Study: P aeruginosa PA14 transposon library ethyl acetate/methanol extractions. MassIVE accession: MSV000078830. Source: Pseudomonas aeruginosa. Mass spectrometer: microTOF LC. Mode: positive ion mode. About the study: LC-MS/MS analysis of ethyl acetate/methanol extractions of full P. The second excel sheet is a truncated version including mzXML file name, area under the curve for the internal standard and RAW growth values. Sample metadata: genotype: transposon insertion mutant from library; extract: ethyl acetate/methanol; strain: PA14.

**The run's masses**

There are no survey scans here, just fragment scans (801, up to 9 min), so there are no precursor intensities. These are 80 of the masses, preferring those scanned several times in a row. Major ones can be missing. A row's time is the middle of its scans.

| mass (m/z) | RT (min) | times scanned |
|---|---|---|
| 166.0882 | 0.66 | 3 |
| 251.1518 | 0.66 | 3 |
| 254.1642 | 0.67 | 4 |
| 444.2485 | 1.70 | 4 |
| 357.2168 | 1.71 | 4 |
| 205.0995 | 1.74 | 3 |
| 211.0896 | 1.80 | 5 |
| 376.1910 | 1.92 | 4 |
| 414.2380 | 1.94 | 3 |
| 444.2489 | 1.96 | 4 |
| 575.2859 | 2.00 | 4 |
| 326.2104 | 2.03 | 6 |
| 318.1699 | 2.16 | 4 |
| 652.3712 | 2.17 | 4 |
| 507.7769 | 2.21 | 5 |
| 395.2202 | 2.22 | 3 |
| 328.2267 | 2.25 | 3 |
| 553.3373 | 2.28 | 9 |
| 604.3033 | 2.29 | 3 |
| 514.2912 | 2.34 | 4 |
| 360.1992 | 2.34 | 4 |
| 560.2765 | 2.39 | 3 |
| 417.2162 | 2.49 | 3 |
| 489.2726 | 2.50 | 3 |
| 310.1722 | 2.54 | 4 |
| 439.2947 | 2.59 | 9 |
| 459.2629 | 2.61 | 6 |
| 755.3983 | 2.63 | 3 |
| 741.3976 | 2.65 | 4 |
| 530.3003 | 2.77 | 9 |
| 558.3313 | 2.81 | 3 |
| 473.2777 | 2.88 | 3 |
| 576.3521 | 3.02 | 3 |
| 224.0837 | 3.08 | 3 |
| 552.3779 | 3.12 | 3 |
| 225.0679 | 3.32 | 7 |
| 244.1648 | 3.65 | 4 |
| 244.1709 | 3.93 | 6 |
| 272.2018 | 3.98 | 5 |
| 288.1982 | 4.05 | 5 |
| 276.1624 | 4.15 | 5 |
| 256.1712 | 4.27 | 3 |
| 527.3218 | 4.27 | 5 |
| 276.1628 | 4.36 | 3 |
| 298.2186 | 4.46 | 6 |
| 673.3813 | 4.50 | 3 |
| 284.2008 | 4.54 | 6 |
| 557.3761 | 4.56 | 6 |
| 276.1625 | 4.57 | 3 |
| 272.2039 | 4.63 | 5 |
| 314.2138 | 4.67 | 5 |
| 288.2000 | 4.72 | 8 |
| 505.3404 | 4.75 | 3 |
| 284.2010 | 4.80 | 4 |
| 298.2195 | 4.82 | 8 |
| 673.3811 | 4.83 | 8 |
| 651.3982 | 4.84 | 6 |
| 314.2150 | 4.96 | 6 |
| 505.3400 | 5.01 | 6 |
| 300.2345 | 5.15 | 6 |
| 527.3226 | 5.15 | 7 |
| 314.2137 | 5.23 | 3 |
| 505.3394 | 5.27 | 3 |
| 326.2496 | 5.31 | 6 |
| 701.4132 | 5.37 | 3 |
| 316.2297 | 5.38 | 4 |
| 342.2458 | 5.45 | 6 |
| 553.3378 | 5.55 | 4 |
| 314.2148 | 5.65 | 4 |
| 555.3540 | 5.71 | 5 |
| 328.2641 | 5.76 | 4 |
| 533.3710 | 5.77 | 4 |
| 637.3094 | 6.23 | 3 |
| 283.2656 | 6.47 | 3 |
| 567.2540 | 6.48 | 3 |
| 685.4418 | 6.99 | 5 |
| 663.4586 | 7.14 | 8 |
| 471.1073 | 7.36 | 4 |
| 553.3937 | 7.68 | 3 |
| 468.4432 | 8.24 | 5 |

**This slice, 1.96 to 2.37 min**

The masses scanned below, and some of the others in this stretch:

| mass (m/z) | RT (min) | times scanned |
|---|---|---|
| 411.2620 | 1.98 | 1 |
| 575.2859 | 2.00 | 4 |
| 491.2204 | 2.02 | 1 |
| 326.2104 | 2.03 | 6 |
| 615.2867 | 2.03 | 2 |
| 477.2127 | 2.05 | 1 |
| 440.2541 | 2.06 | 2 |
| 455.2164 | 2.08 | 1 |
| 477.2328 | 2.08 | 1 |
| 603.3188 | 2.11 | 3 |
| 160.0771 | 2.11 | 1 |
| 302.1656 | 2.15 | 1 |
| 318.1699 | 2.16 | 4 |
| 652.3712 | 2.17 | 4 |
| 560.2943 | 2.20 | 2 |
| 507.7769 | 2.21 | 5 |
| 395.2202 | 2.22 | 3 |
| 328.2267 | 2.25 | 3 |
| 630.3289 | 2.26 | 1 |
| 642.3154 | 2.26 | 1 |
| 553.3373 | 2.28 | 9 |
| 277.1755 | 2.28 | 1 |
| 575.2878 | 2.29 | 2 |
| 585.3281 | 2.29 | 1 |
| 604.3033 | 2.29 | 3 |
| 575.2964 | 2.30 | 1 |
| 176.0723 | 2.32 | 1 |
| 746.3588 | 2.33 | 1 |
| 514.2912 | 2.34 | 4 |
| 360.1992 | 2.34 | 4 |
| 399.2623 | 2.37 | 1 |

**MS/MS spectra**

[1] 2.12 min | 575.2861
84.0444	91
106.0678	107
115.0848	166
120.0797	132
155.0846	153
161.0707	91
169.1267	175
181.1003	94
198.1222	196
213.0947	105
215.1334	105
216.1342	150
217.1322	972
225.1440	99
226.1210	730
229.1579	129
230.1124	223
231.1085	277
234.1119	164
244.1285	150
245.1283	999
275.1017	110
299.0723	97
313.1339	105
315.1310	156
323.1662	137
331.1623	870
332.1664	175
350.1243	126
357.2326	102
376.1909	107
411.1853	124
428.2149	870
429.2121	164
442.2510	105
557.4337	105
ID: [M+H]+ of C27H38N6O8; a weak lead is NC(=O)CCC(NC(=O)C1CCCN1C(=O)C1CCCN1C(=O)C(N)Cc1ccccc1)C(=O)NC(CO)C(=O)O or something close to it. A better scan would help confirm this.
Peak formulas, by exact mass:
- 442.2510 = C21H36N3O7+
- 350.1243 = C17H20NO7+
- 245.1283 = C14H17N2O2+
- 244.1285 = C10H18N3O4+
- 234.1119 = C13H16NO3+
- 231.1085 = C8H15N4O4+
- 230.1124 = C9H16N3O4+
- 229.1579 = C16H21O+
- 217.1322 = C13H17N2O+
- 216.1342 = C9H18N3O3+
- 181.1003 = C14H13+
- 161.0707 = C9H9N2O+
- 155.0846 = C12H11+
- 120.0797 = C8H10N+
- 84.0444 = C4H6NO+

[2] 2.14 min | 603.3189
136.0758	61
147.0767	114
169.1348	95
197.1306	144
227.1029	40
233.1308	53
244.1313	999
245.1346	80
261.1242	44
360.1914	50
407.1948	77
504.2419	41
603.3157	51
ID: [M+H]+ of C29H42N6O8; probably CC(C)C(N)C(=O)N1CCCC1C(=O)NC(Cc1ccc(O)cc1)C(=O)N1CCCC1C(=O)NC(CCC(N)=O)C(=O)O or a near isomer.
Peak formulas, by exact mass:
- 603.3157 = C29H43N6O8+ (precursor)
- 504.2419 = C24H34N5O7+
- 261.1242 = C14H17N2O3+
- 169.1348 = C9H17N2O+
- 147.0767 = C5H11N2O3+
- 136.0758 = C8H10NO+

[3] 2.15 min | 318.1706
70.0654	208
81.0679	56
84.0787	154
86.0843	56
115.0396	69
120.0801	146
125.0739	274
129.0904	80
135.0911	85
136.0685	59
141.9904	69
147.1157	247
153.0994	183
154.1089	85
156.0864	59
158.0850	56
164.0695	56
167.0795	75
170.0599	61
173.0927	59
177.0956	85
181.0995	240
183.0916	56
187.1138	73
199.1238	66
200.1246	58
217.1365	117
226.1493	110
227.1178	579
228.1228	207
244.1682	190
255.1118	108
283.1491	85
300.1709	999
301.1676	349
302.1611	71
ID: Tentative composition C18H24NO4+. A better scan would help confirm this.
Peak formulas, by exact mass:
- 244.1682 = C16H22NO+
- 187.1138 = C13H15O+
- 181.0995 = C14H13+
- 170.0599 = C11H8NO+
- 164.0695 = C9H10NO2+
- 147.1157 = C11H15+
- 129.0904 = C7H13O2+
- 120.0801 = C8H10N+
- 115.0396 = C5H7O3+
- 70.0654 = C4H8N+

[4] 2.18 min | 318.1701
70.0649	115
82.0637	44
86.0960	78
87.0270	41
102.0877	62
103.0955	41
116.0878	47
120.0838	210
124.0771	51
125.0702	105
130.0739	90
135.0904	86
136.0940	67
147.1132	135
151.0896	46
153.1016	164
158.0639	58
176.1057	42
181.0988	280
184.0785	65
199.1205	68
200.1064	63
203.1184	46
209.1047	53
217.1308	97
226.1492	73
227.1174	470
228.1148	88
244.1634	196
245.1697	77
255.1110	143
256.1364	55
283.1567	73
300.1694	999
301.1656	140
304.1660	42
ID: Tentative composition C18H24NO4+. A better scan would help confirm this. Some main peaks are unassigned, so the spectrum may be mixed.

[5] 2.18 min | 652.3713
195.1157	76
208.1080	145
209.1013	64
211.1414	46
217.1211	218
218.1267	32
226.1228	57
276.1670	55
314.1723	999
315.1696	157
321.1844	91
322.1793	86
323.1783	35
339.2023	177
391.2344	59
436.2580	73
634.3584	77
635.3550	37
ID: Likely formula C30H49N7O9 ([M+H]+, ion C30H50N7O9+). Class: Polypeptides.
Peak formulas, by exact mass:
- 634.3584 = C30H48N7O8+
- 276.1670 = C10H22N5O4+
- 226.1228 = C15H16NO+
- 211.1414 = C6H19N4O4+
- 208.1080 = C10H14N3O2+
- 195.1157 = C15H15+
Structure candidates for C30H49N7O9 [M+H]+, most likely first:
- CC(C)CC(NC(=O)C1CCCN1C(=O)C(N)CCC(N)=O)C(=O)N1CCCC1C(=O)N1CCCC1C(=O)NC(C(=O)O)C(C)O (in silico) 13%
- none of these 87%

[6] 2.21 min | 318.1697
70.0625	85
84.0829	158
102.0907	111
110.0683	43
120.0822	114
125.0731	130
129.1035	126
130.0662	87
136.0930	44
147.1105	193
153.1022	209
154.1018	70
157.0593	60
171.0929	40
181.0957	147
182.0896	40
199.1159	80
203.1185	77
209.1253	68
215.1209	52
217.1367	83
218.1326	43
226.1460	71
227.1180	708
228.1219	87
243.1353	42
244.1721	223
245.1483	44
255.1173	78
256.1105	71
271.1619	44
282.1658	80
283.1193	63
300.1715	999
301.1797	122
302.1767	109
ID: Tentative composition C18H24NO4+. A better scan would help confirm this. Some main peaks are unassigned, so the spectrum may be mixed.

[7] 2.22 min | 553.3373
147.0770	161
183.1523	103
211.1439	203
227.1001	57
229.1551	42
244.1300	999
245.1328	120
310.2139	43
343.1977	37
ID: [M+H]+ of C26H44N6O7; a weak lead is CC(C)CC(N)C(=O)N1CCCC1C(=O)NC(C(=O)N1CCCC1C(=O)NC(CCC(N)=O)C(=O)O)C(C)C or something close to it.
Peak formulas, by exact mass:
- 244.1300 = C10H18N3O4+
- 229.1551 = C11H21N2O3+
- 211.1439 = C11H19N2O2+
- 147.0770 = C5H11N2O3+

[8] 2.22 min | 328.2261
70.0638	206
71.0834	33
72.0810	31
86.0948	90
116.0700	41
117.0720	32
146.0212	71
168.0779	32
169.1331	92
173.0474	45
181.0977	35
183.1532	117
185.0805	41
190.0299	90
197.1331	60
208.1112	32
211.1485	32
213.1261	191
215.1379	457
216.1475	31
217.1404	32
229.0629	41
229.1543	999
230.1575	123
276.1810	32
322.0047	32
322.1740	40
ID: Tentative composition C16H30N3O4+. A better scan would help confirm this.
Peak formulas, by exact mass:
- 229.1543 = C11H21N2O3+
- 215.1379 = C10H19N2O3+
- 213.1261 = C15H17O+
- 197.1331 = C15H17+
- 185.0805 = C9H13O4+
- 169.1331 = C9H17N2O+
- 146.0212 = C3H4N3O4+
- 116.0700 = C5H10NO2+
- 86.0948 = C5H12N+
- 70.0638 = C4H8N+
Structure candidates for C16H29N3O4 [M+H]+, most likely first:
- Diprotin B, CC(C)CC(NC(=O)C1CCCN1C(=O)C(N)C(C)C)C(=O)O 14%
- CCC(C)C(NC(=O)C1CCCN1C(=O)C(N)C(C)C)C(=O)O 14%
- Ile-Pro-Val, CCC(C)C(N)C(=O)N1CCCC1C(=O)NC(C(=O)O)C(C)C 7%
- none of these 65%

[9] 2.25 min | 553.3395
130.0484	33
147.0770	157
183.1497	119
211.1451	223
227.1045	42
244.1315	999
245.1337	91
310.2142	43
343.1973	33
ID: [M+H]+ of C26H44N6O7; a weak lead is CC(C)CC(N)C(=O)N1CCCC1C(=O)NC(C(=O)N1CCCC1C(=O)NC(CCC(N)=O)C(=O)O)C(C)C or something close to it.
Peak formulas, by exact mass:
- 211.1451 = C11H19N2O2+
- 183.1497 = C10H19N2O+
- 147.0770 = C5H11N2O3+

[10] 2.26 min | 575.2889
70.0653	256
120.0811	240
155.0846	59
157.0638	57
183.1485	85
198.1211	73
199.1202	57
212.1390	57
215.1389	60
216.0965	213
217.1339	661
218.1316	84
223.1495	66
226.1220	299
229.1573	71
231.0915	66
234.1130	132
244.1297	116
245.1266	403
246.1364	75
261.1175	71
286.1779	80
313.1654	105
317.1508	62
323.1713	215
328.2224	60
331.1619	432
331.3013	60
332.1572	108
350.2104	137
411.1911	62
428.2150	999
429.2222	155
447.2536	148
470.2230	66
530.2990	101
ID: [M+H]+ of C27H38N6O8; a weak lead is NC(=O)CCC(NC(=O)C1CCCN1C(=O)C1CCCN1C(=O)C(N)Cc1ccccc1)C(=O)NC(CO)C(=O)O or something close to it. A better scan would help confirm this.
Peak formulas, by exact mass:
- 244.1297 = C10H18N3O4+
- 234.1130 = C13H16NO3+
- 226.1220 = C15H16NO+
- 217.1339 = C13H17N2O+
- 215.1389 = C10H19N2O3+
- 212.1390 = C10H18N3O2+
- 199.1202 = C8H15N4O2+
- 183.1485 = C10H19N2O+
- 157.0638 = C11H9O+
- 155.0846 = C12H11+
- 120.0811 = C8H10N+
- 70.0653 = C4H8N+

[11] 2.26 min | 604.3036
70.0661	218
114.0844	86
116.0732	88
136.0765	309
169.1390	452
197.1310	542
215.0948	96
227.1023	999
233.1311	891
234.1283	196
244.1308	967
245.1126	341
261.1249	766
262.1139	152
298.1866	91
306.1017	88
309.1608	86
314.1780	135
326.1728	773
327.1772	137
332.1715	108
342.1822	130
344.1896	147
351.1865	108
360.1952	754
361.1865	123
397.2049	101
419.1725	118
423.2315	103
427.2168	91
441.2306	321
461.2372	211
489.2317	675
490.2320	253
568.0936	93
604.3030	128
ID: Likely formula C29H41N5O9 ([M+H]+, ion C29H42N5O9+). A better scan would help confirm this.
Peak formulas, by exact mass:
- 604.3030 = C29H42N5O9+ (precursor)
- 489.2317 = C24H33N4O7+
- 461.2372 = C23H33N4O6+
- 351.1865 = C13H27N4O7+
- 342.1822 = C19H24N3O3+
- 262.1139 = C8H16N5O5+
- 245.1126 = C10H17N2O5+
- 234.1283 = C17H16N+
- 227.1023 = C10H15N2O4+
- 197.1310 = C15H17+
- 136.0765 = C8H10NO+
- 70.0661 = C4H8N+
Structure candidates for C29H41N5O9 [M+H]+, most likely first:
- beta-casochemotide-1, CC(C)C(NC(=O)C1CCCN1C(=O)C(N)Cc1ccc(O)cc1)C(=O)NC(CCC(=O)O)C(=O)N1CCCC1C(=O)O 37%
- none of these 63%

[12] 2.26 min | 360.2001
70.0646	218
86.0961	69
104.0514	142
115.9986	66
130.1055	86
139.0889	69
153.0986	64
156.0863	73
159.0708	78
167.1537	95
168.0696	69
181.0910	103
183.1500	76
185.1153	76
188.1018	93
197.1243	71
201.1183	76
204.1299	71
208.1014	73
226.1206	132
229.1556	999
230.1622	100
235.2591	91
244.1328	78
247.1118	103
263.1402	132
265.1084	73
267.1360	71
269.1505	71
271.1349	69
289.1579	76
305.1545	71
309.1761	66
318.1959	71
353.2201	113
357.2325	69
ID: Tentative composition C16H30N3O4S+. A better scan would help confirm this.
Peak formulas, by exact mass:
- 305.1545 = C13H25N2O4S+
- 289.1579 = C13H25N2O3S+
- 271.1349 = C14H23O3S+
- 247.1118 = C10H19N2O3S+
- 244.1328 = C15H18NO2+
- 229.1556 = C11H21N2O3+
- 208.1014 = C8H18NO3S+
- 188.1018 = C7H14N3O3+
- 183.1500 = C10H19N2O+
- 181.0910 = C7H17O3S+
- 168.0696 = C5H14NO3S+
- 167.1537 = C10H19N2+
- 115.9986 = C3H2NO4+
- 104.0514 = C4H10NS+
- 86.0961 = C5H12N+
- 70.0646 = C4H8N+
Structure candidates for C16H29N3O4S [M+H]+, most likely first:
- Met-Pro-Ile, CCC(C)C(NC(=O)C1CCCN1C(=O)C(N)CCSC)C(=O)O 24%
- Met-Pro-Leu, CSCCC(N)C(=O)N1CCCC1C(=O)NC(CC(C)C)C(=O)O 7%
- CSCCC(N)C(=O)NCC1CCC(C(=O)NC(C)C(=O)O)CC1 3%
- CSCCC(N)C(=O)N1CCC(C(=O)NC(C(=O)O)C(C)C)CC1 3%
- none of these 63%

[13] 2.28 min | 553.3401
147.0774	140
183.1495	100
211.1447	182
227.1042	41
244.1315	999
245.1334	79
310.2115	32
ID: [M+H]+ of C26H44N6O7; a weak lead is CC(C)CC(N)C(=O)N1CCCC1C(=O)NC(C(=O)N1CCCC1C(=O)NC(CCC(N)=O)C(=O)O)C(C)C or something close to it.
Peak formulas, by exact mass:
- 211.1447 = C11H19N2O2+
- 183.1495 = C10H19N2O+
- 147.0774 = C5H11N2O3+

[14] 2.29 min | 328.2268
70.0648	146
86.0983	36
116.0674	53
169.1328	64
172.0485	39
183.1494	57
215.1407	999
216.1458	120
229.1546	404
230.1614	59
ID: [M+H]+ of C16H29N3O4; a weak lead is Ile-Pro-Val, CCC(C)C(N)C(=O)N1CCCC1C(=O)NC(C(=O)O)C(C)C or something close to it. A better scan would help confirm this.
Peak formulas, by exact mass:
- 229.1546 = C11H21N2O3+
- 183.1494 = C10H19N2O+
- 169.1328 = C9H17N2O+
- 70.0648 = C4H8N+
Structure candidates for C16H29N3O4 [M+H]+, most likely first:
- Ile-Pro-Val, CCC(C)C(N)C(=O)N1CCCC1C(=O)NC(C(=O)O)C(C)C 22%
- Leu-Pro-Val, CC(C)CC(N)C(=O)N1CCCC1C(=O)NC(C(=O)O)C(C)C 10%
- none of these 68%

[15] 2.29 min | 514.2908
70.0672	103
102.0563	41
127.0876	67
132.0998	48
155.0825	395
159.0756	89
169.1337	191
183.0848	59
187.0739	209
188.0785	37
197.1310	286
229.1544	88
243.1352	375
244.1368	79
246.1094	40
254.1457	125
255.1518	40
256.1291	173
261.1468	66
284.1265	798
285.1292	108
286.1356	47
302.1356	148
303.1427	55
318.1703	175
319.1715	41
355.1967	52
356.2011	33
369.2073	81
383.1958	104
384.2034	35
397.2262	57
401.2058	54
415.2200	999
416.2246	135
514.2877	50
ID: Likely formula C23H39N5O8 ([M+H]+, ion C23H40N5O8+). A better scan would help confirm this.
Peak formulas, by exact mass:
- 514.2877 = C23H40N5O8+ (precursor)
- 415.2200 = C18H31N4O7+
- 355.1967 = C16H27N4O5+
- 318.1703 = C18H24NO4+
- 303.1427 = C14H23O7+
- 302.1356 = C12H20N3O6+
- 286.1356 = C7H20N5O7+
- 284.1265 = C12H18N3O5+
- 256.1291 = C11H18N3O4+
- 254.1457 = C7H20N5O5+
- 246.1094 = C9H16N3O5+
- 229.1544 = C11H21N2O3+
- 197.1310 = C15H17+
- 169.1337 = C9H17N2O+
- 159.0756 = C6H11N2O3+
- 155.0825 = C7H11N2O2+
- 127.0876 = C6H11N2O+
- 102.0563 = C4H8NO2+

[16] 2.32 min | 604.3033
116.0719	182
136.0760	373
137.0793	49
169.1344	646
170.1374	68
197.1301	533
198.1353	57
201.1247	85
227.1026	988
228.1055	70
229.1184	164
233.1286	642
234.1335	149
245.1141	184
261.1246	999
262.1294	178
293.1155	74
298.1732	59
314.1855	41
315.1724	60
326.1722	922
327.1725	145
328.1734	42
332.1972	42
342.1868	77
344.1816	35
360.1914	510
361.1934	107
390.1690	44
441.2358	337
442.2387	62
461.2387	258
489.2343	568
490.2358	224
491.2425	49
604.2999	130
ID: [M+H]+ of C29H41N5O9; a weak lead is beta-casochemotide-1, CC(C)C(NC(=O)C1CCCN1C(=O)C(N)Cc1ccc(O)cc1)C(=O)NC(CCC(=O)O)C(=O)N1CCCC1C(=O)O or something close to it. A better scan would help confirm this.
Peak formulas, by exact mass:
- 604.2999 = C29H42N5O9+ (precursor)
- 491.2425 = C25H35N2O8+
- 489.2343 = C24H33N4O7+
- 390.1690 = C19H24N3O6+
- 342.1868 = C12H28N3O8+
- 245.1141 = C10H17N2O5+
- 233.1286 = C13H17N2O2+
- 229.1184 = C10H17N2O4+
- 227.1026 = C10H15N2O4+
- 201.1247 = C9H17N2O3+
- 169.1344 = C9H17N2O+
- 136.0760 = C8H10NO+
- 116.0719 = C5H10NO2+
Structure candidates for C29H41N5O9 [M+H]+, most likely first:
- beta-casochemotide-1, CC(C)C(NC(=O)C1CCCN1C(=O)C(N)Cc1ccc(O)cc1)C(=O)NC(CCC(=O)O)C(=O)N1CCCC1C(=O)O 37%
- none of these 63%

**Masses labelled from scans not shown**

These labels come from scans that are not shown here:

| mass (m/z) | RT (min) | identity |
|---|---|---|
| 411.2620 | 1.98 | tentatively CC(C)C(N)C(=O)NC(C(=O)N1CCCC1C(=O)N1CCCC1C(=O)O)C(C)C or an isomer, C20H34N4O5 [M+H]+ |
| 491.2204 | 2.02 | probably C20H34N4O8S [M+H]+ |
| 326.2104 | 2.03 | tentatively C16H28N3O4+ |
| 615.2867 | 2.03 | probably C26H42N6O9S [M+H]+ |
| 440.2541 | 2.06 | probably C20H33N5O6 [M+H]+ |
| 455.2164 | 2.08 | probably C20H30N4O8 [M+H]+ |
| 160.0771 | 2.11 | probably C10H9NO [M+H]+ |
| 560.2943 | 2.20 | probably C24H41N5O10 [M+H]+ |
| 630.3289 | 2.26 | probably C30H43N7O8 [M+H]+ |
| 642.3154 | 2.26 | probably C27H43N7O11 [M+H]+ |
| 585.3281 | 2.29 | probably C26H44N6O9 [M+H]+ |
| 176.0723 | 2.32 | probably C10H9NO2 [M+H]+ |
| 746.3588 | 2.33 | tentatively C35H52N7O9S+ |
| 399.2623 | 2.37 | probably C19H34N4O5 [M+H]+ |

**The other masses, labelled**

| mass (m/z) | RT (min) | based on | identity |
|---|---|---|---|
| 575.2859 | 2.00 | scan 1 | tentatively NC(=O)CCC(NC(=O)C1CCCN1C(=O)C1CCCN1C(=O)C(N)Cc1ccccc1)C(=O)NC(CO)C(=O)O or an isomer, C27H38N6O8 [M+H]+ |
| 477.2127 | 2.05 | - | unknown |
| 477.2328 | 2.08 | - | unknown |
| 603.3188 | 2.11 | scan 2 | likely CC(C)C(N)C(=O)N1CCCC1C(=O)NC(Cc1ccc(O)cc1)C(=O)N1CCCC1C(=O)NC(CCC(N)=O)C(=O)O or an isomer, C29H42N6O8 [M+H]+ |
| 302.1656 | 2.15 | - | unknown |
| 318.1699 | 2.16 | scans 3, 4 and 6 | tentatively C18H24NO4+ |
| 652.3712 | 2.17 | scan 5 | probably C30H49N7O9 [M+H]+ |
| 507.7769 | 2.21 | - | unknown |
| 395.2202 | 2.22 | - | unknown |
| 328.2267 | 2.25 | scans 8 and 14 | tentatively Ile-Pro-Val or an isomer, C16H29N3O4 [M+H]+ |
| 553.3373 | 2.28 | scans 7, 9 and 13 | tentatively CC(C)CC(N)C(=O)N1CCCC1C(=O)NC(C(=O)N1CCCC1C(=O)NC(CCC(N)=O)C(=O)O)C(C)C or an isomer, C26H44N6O7 [M+H]+ |
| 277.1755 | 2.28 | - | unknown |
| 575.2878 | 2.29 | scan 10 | tentatively NC(=O)CCC(NC(=O)C1CCCN1C(=O)C1CCCN1C(=O)C(N)Cc1ccccc1)C(=O)NC(CO)C(=O)O or an isomer, C27H38N6O8 [M+H]+ |
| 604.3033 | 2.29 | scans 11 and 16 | tentatively beta-casochemotide-1 or an isomer, C29H41N5O9 [M+H]+ |
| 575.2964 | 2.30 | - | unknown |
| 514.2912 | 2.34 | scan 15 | probably C23H39N5O8 [M+H]+ |
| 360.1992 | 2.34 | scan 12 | tentatively C16H30N3O4S+ |